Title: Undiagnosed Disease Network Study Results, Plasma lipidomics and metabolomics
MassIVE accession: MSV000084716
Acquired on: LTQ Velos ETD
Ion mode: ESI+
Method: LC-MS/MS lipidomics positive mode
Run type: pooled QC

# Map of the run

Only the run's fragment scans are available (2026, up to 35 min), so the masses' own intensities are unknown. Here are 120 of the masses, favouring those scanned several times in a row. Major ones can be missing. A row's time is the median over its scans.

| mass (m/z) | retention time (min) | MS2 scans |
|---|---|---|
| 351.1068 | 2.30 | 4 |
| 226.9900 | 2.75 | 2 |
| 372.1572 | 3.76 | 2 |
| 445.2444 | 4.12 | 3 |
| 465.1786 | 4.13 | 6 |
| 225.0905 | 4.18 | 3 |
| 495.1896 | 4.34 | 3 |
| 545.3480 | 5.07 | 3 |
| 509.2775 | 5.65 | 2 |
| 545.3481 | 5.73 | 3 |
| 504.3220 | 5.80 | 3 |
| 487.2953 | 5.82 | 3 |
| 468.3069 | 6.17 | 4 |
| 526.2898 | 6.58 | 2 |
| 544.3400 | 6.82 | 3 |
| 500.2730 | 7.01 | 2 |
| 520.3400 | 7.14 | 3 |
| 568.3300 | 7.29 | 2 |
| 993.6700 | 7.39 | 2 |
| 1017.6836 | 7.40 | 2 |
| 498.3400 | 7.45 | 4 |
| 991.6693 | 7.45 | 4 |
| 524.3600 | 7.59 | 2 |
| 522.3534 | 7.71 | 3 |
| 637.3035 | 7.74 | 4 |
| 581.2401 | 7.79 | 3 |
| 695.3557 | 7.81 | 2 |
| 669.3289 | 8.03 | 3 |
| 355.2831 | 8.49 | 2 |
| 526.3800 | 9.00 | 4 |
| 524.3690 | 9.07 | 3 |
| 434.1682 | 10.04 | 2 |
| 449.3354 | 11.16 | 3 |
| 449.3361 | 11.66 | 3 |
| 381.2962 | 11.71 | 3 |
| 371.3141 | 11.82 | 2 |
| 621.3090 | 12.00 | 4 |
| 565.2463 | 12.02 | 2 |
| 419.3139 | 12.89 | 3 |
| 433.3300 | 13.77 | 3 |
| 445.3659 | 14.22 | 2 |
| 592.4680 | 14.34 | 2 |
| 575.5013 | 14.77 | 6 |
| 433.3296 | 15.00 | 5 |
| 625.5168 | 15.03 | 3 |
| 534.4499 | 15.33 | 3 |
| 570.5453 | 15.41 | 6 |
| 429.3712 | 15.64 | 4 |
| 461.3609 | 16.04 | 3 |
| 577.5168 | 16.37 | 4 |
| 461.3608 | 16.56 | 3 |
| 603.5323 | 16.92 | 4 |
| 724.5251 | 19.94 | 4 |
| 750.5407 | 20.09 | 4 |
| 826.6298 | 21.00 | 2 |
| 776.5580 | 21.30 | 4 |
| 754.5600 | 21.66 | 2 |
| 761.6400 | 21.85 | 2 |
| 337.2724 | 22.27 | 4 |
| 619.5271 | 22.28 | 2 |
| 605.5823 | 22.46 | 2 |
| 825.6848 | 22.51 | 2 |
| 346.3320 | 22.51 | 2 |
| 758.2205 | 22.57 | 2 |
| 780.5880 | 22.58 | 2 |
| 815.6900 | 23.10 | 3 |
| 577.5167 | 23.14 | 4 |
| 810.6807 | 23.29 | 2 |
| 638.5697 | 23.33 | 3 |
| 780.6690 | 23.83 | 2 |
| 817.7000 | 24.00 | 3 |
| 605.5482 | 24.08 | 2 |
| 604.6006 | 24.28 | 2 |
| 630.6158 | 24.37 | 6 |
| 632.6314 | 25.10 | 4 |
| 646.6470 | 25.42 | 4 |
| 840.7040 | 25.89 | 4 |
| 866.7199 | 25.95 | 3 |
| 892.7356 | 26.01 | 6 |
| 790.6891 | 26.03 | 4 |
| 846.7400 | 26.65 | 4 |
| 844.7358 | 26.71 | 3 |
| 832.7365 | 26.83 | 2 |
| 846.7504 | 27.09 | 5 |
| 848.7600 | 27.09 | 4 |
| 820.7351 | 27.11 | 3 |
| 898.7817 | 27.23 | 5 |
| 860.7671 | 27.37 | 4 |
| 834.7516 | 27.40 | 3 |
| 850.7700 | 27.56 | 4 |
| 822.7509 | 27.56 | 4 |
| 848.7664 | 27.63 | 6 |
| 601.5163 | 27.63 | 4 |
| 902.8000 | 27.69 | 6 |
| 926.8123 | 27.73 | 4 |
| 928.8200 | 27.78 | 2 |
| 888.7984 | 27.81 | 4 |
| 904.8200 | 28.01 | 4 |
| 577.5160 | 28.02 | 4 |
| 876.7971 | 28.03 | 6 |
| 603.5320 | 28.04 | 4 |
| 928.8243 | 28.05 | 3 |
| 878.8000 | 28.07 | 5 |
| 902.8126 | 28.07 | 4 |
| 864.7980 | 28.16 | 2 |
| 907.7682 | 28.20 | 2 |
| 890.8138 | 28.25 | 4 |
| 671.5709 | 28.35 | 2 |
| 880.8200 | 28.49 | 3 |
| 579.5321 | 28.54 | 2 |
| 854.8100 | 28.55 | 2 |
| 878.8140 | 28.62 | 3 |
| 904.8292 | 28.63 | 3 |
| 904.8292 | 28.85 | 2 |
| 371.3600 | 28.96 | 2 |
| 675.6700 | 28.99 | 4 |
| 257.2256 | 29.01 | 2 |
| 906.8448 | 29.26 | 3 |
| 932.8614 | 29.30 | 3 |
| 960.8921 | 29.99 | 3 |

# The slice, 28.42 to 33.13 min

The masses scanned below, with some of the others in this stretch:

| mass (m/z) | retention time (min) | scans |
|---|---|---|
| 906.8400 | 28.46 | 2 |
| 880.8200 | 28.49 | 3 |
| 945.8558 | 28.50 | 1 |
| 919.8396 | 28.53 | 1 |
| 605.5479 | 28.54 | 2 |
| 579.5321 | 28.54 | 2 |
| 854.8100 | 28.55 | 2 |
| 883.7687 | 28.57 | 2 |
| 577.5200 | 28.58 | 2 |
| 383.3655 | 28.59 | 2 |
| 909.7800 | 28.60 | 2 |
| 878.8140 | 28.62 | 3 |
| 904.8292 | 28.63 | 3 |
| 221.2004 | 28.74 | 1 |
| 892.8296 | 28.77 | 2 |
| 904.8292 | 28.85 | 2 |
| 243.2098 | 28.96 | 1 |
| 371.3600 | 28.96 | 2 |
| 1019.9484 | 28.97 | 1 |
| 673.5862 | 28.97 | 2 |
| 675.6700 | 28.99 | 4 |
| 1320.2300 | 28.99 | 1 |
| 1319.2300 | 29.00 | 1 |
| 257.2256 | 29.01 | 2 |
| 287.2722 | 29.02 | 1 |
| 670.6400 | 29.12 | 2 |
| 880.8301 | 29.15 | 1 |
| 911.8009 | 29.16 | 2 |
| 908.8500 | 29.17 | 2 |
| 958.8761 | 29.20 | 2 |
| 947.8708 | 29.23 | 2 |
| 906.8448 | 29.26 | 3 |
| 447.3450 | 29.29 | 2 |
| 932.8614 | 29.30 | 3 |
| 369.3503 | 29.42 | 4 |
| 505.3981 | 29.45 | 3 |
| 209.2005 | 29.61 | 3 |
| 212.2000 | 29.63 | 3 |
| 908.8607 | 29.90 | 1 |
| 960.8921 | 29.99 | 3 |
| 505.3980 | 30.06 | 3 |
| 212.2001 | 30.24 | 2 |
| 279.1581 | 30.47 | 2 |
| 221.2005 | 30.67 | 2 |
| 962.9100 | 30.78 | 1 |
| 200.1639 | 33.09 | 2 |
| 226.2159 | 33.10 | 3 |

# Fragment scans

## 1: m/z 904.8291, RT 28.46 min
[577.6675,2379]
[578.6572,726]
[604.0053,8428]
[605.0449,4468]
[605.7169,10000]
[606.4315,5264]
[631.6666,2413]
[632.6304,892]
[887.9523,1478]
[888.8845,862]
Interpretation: Tentative composition C57H110NO6+. Some main peaks are unassigned, so the spectrum may be mixed.

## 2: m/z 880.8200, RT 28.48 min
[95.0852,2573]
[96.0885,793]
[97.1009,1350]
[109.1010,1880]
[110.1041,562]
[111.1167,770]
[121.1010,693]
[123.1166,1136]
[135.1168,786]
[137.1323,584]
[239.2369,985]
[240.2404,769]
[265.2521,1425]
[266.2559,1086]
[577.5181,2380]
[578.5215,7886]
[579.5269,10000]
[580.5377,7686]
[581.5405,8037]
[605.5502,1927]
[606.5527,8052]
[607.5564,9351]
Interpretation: Composition C55H108NO6+; not identified further. The selected precursor is its M+2 isotope peak.

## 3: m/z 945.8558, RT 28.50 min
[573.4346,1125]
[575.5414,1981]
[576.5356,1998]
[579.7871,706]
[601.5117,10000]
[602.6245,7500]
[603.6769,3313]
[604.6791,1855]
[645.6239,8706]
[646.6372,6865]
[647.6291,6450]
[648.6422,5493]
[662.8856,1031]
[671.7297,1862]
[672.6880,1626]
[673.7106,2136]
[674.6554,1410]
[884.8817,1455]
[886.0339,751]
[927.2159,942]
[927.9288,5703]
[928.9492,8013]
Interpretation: Composition C59H113N2O6+; not identified further. Another ion of the same compound would help confirm this.

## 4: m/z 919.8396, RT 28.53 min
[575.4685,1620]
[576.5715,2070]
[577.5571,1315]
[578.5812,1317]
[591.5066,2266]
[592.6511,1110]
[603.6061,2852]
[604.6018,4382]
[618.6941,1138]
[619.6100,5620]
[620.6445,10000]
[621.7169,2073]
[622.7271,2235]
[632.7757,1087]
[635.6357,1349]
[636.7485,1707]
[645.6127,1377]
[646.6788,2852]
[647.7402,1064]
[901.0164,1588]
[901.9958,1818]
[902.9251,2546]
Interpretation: Composition C57H111N2O6+; not identified further. Another ion of the same compound would help confirm this.

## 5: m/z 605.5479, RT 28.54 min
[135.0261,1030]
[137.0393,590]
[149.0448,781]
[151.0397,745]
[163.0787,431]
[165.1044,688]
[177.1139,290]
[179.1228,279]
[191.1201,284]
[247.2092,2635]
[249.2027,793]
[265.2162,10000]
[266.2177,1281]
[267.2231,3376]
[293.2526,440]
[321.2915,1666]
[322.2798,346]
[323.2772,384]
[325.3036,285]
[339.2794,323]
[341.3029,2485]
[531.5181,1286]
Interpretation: Tentative composition C39H73O4+.

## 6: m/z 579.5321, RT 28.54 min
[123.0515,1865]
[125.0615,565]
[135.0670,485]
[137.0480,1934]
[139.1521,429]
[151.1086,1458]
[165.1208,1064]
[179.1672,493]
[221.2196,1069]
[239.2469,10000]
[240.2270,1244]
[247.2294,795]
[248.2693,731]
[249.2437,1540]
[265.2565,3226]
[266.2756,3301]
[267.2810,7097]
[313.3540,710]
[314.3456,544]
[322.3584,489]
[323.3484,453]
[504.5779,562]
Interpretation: Composition C37H71O4+; not identified further. A better scan would help confirm this.

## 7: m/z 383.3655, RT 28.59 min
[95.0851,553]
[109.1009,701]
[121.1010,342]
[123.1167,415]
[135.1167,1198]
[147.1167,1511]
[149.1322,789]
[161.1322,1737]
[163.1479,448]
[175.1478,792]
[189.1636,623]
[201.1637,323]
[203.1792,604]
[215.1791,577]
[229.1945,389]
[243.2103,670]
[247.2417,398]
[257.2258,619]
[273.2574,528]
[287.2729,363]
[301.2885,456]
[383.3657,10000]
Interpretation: Composition C28H47+; not identified further. Likely class: Steroids and steroid derivatives.
Assigned peaks: 383.3657 = C28H47+ precursor; 301.2885 = C22H37+; 287.2729 = C21H35+; 273.2574 = C20H33+; 257.2258 = C19H29+; 247.2417 = C18H31+; 243.2103 = C18H27+; 229.1945 = C17H25+; 215.1791 = C16H23+; 203.1792 = C15H23+; 201.1637 = C15H21+; 189.1636 = C14H21+; 175.1478 = C13H19+; 163.1479 = C12H19+; 161.1322 = C12H17+; 149.1322 = C11H17+; 147.1167 = C11H15+; 135.1167 = C10H15+; 123.1167 = C9H15+; 121.1010 = C9H13+; 109.1009 = C8H13+; 95.0851 = C7H11+

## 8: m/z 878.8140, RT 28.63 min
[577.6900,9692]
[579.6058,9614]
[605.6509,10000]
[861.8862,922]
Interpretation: Composition C55H108NO6+; not identified further. A better scan would help confirm this.

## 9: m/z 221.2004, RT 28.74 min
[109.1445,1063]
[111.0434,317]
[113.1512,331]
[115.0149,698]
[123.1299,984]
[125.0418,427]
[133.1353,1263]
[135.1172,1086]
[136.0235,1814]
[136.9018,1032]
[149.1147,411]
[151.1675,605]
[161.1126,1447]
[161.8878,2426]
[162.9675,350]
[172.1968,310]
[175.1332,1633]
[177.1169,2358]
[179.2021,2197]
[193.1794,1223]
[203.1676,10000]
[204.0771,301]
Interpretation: Tentative composition C14H25N2+. Some main peaks are unassigned, so the spectrum may be mixed.

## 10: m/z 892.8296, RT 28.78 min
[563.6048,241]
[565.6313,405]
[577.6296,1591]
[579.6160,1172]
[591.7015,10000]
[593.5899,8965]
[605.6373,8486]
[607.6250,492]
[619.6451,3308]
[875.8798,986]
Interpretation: Tentative composition C56H110NO6+. A better scan would help confirm this.

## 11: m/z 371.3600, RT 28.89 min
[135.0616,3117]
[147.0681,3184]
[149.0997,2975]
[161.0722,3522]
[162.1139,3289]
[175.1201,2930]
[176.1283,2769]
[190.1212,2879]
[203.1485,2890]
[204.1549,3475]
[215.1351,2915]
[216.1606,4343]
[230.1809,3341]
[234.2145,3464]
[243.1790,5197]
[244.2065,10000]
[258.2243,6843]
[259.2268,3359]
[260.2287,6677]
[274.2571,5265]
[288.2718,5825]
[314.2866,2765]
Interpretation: No confident formula. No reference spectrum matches.

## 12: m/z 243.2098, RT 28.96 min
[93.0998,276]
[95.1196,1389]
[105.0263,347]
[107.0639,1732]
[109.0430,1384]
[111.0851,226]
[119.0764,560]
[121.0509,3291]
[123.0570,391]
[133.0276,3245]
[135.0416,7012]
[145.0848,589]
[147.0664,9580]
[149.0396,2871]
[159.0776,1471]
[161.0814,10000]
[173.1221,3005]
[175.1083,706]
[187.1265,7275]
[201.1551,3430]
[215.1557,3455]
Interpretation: Composition C18H27+; not identified further. A better scan would help confirm this. Some main peaks are unassigned, so the spectrum may be mixed.

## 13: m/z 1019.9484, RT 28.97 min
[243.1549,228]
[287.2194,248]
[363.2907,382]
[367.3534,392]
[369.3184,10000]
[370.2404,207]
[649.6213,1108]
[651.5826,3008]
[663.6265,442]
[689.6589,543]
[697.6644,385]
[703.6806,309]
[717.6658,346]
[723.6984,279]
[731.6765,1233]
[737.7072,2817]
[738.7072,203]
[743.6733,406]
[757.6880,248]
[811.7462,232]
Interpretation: Tentative composition C72H123O2+. A better scan would help confirm this.

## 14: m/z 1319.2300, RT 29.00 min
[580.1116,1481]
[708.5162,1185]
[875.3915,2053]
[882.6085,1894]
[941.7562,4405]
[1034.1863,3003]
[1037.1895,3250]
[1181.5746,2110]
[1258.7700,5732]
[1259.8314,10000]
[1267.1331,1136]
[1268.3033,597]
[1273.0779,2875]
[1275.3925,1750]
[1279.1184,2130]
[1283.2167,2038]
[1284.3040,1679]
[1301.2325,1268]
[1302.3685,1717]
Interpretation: Composition C90H160NO4+; not identified further. Another ion of the same compound would help confirm this.

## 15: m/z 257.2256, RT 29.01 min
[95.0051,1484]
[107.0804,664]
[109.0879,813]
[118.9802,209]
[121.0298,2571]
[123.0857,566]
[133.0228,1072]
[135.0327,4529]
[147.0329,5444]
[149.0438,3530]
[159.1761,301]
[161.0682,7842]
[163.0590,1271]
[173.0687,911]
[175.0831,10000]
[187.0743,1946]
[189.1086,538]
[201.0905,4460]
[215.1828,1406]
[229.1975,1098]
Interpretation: Composition C19H29+; not identified further. A better scan would help confirm this. Some main peaks are unassigned, so the spectrum may be mixed.

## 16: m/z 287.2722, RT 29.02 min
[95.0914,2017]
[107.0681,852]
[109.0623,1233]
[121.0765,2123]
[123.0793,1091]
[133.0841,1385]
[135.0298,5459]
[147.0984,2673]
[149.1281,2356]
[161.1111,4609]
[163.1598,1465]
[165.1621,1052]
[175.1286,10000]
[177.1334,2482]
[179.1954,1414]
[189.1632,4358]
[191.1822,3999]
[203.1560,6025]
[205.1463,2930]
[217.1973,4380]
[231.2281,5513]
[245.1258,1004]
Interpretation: Composition C21H35+; not identified further. A better scan would help confirm this. Some main peaks are unassigned, so the spectrum may be mixed.

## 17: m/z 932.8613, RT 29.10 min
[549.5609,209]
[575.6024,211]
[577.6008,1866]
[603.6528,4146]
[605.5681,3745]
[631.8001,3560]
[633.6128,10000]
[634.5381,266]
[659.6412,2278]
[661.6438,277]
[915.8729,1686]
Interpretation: Tentative composition C59H114NO6+.

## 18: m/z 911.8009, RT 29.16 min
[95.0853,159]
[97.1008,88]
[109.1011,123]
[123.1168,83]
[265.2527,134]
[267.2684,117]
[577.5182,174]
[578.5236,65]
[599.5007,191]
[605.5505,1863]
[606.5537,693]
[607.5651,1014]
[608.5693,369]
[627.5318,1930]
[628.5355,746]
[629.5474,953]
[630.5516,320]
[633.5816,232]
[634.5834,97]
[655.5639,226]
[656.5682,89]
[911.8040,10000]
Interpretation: Ion C57H108NaO6+, likely [M+Na]+ of C57H108O6; structure open.
Assigned peaks: 911.8040 = C57H108NaO6+ precursor; 655.5639 = C41H76NaO4+; 633.5816 = C41H77O4+; 629.5474 = C39H74NaO4+; 627.5318 = C39H72NaO4+; 607.5651 = C39H75O4+; 605.5505 = C39H73O4+; 599.5007 = C37H68NaO4+; 577.5182 = C37H69O4+; 267.2684 = C18H35O+; 265.2527 = C18H33O+; 123.1168 = C9H15+; 109.1011 = C8H13+; 97.1008 = C7H13+; 95.0853 = C7H11+

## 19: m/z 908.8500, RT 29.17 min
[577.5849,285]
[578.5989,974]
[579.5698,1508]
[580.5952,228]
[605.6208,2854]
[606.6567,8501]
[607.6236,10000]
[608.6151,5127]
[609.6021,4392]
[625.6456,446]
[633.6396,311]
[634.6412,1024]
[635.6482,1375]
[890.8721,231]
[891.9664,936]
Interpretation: Tentative composition C57H112NO6+. The selected precursor is its M+2 isotope peak.

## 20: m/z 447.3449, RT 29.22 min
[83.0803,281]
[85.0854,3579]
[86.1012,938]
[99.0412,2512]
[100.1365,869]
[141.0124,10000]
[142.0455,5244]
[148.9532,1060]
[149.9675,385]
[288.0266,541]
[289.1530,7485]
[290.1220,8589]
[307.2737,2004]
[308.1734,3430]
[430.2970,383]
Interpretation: Composition C28H47O4+; not identified further. A better scan would help confirm this. Some main peaks are unassigned, so the spectrum may be mixed.

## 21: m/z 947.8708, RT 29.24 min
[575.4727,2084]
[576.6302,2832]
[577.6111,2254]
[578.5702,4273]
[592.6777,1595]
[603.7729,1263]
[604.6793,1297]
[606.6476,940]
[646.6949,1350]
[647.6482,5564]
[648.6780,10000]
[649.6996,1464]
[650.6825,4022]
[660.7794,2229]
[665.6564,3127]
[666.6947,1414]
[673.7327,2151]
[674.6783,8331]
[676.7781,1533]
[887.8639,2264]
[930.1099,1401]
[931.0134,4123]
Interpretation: Tentative composition C59H115N2O6+. Another ion of the same compound would help confirm this.

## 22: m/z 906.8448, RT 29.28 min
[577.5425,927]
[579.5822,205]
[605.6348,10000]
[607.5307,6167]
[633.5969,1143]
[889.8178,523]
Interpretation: Tentative composition C57H112NO6+. A better scan would help confirm this.

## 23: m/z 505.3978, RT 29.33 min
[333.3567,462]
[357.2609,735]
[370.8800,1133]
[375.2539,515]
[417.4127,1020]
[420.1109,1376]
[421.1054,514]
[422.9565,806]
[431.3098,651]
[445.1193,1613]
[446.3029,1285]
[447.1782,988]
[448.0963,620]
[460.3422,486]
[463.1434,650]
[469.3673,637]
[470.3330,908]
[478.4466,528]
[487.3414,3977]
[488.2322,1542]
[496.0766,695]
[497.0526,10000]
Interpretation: Tentative composition C30H53N2O4+. A better scan would help confirm this. Some main peaks are unassigned, so the spectrum may be mixed.

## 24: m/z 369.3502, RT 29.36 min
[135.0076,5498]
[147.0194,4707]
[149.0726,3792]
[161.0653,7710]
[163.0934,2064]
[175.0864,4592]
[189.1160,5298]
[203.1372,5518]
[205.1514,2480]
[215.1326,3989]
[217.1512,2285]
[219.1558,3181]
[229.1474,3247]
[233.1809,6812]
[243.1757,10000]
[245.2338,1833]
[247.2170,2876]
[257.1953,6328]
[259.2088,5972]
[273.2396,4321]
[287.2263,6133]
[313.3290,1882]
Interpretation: Composition C27H45+; not identified further. A better scan would help confirm this. Some main peaks are unassigned, so the spectrum may be mixed.

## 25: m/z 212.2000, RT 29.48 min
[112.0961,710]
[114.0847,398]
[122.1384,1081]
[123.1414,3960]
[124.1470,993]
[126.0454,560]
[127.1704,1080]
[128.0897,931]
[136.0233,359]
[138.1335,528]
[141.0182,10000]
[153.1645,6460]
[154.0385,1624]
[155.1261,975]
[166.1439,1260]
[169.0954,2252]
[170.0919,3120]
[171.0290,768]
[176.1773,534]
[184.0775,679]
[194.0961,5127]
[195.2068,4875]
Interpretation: Tentative composition C13H26NO+. Some main peaks are unassigned, so the spectrum may be mixed.

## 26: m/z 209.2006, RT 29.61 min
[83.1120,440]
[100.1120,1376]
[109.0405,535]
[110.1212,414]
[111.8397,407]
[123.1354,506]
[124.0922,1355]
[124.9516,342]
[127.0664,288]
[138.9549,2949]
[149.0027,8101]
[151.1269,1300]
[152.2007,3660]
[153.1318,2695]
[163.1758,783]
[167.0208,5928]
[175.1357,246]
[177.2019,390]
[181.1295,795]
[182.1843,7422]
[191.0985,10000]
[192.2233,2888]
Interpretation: Composition C13H25N2+; not identified further. A better scan would help confirm this. Some main peaks are unassigned, so the spectrum may be mixed.

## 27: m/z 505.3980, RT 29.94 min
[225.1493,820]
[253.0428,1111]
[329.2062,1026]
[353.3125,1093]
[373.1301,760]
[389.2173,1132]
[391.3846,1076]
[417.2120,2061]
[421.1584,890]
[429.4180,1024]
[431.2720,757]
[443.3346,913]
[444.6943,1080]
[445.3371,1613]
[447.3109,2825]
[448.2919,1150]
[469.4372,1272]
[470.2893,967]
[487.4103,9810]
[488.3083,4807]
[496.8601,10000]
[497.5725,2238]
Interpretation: Tentative composition C30H53N2O4+. A better scan would help confirm this. Some main peaks are unassigned, so the spectrum may be mixed.

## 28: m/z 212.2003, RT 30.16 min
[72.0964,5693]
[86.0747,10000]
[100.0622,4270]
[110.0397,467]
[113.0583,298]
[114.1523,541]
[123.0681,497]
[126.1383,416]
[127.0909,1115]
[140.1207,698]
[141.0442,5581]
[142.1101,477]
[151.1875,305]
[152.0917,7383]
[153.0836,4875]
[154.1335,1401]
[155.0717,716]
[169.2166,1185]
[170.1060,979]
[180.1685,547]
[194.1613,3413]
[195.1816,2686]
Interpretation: Tentative composition C13H26NO+. Some main peaks are unassigned, so the spectrum may be mixed.

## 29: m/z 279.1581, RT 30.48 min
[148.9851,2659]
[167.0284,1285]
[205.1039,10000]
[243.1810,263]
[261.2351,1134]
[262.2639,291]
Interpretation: Composition C16H23O4+; not identified further. A better scan would help confirm this. Some main peaks are unassigned, so the spectrum may be mixed.

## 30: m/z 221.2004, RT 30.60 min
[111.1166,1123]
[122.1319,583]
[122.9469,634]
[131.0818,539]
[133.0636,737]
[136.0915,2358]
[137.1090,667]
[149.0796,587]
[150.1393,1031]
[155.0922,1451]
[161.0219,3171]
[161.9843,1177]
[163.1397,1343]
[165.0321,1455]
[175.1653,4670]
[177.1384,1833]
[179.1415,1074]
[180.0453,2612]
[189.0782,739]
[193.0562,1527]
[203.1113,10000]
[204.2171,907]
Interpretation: By mass alone: 111.1166 C8H15+. No confident formula. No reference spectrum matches.

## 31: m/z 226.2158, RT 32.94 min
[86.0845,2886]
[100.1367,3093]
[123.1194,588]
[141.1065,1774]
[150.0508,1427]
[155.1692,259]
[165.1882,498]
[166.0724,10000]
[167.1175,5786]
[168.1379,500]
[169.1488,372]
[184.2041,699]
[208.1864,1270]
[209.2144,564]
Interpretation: No confident formula. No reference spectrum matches.

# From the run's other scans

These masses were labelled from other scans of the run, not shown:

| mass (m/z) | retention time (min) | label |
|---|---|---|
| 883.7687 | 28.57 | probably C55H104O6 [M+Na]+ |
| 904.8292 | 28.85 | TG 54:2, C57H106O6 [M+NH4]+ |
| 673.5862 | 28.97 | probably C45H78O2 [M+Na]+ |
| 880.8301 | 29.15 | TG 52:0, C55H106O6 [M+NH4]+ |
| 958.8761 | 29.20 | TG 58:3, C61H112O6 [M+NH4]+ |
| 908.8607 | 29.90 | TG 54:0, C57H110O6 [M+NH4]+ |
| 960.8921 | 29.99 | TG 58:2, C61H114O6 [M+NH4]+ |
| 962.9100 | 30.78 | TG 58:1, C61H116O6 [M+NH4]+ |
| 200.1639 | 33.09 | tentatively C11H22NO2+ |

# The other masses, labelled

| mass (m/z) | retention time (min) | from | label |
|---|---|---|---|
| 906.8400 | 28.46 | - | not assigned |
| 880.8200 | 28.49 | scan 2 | perhaps an isotope peak of C55H108NO6+ |
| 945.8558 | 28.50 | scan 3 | probably C59H113N2O6+ |
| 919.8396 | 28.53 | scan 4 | probably C57H111N2O6+ |
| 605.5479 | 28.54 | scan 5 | tentatively C39H73O4+ |
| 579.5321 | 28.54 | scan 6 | probably C37H71O4+ |
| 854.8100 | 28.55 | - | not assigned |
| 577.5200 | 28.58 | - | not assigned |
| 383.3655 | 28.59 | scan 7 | C28H47+ |
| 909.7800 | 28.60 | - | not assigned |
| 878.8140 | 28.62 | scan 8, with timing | probably [M+NH4]+ of the molecule that gives 883.7687 (C55H104O6) |
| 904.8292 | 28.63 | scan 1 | tentatively C57H110NO6+ (the spectrum may be mixed) |
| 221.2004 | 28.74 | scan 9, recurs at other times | tentatively C14H25N2+ (the spectrum may be mixed) (perhaps background, or a peak's tail) |
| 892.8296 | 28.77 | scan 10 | tentatively C56H110NO6+ |
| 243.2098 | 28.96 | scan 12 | probably C18H27+ (the spectrum may be mixed) |
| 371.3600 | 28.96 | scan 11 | not assigned |
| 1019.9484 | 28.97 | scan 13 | tentatively C72H123O2+ |
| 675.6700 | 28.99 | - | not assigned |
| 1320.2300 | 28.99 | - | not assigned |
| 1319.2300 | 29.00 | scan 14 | probably C90H160NO4+ |
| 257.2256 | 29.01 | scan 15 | probably C19H29+ (the spectrum may be mixed) |
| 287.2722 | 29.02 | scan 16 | probably C21H35+ (the spectrum may be mixed) |
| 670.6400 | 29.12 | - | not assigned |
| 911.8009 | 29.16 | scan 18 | probably C57H108O6 [M+Na]+ |
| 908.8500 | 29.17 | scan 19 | perhaps an isotope peak of C57H112NO6+ |
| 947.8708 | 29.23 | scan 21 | tentatively C59H115N2O6+ |
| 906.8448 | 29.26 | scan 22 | tentatively C57H112NO6+ |
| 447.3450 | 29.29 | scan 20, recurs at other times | probably C28H47O4+ (the spectrum may be mixed) (perhaps background, or a peak's tail) |
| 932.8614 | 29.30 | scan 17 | tentatively C59H114NO6+ |
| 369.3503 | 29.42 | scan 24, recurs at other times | probably C27H45+ (the spectrum may be mixed) (perhaps background, or a peak's tail) |
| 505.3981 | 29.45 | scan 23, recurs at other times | tentatively C30H53N2O4+ (the spectrum may be mixed) (perhaps background, or a peak's tail) |
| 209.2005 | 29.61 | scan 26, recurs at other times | probably C13H25N2+ (the spectrum may be mixed) (perhaps background, or a peak's tail) |
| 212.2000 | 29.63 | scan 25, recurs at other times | tentatively C13H26NO+ (the spectrum may be mixed) (perhaps background, or a peak's tail) |
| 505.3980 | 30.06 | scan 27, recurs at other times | tentatively C30H53N2O4+ (the spectrum may be mixed) (perhaps background, or a peak's tail) |
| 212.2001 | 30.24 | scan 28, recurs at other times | tentatively C13H26NO+ (the spectrum may be mixed) (perhaps background, or a peak's tail) |
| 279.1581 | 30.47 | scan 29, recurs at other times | probably C16H23O4+ (the spectrum may be mixed) (perhaps background, or a peak's tail) |
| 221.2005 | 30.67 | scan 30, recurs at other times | not assigned (perhaps background, or a peak's tail) |
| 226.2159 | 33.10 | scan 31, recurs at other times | not assigned (perhaps background, or a peak's tail) |

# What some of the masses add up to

- At 28.57 min, 2 masses probably come from one molecule, C55H104O6: 883.7687 [M+Na]+ and 878.8140 [M+NH4]+.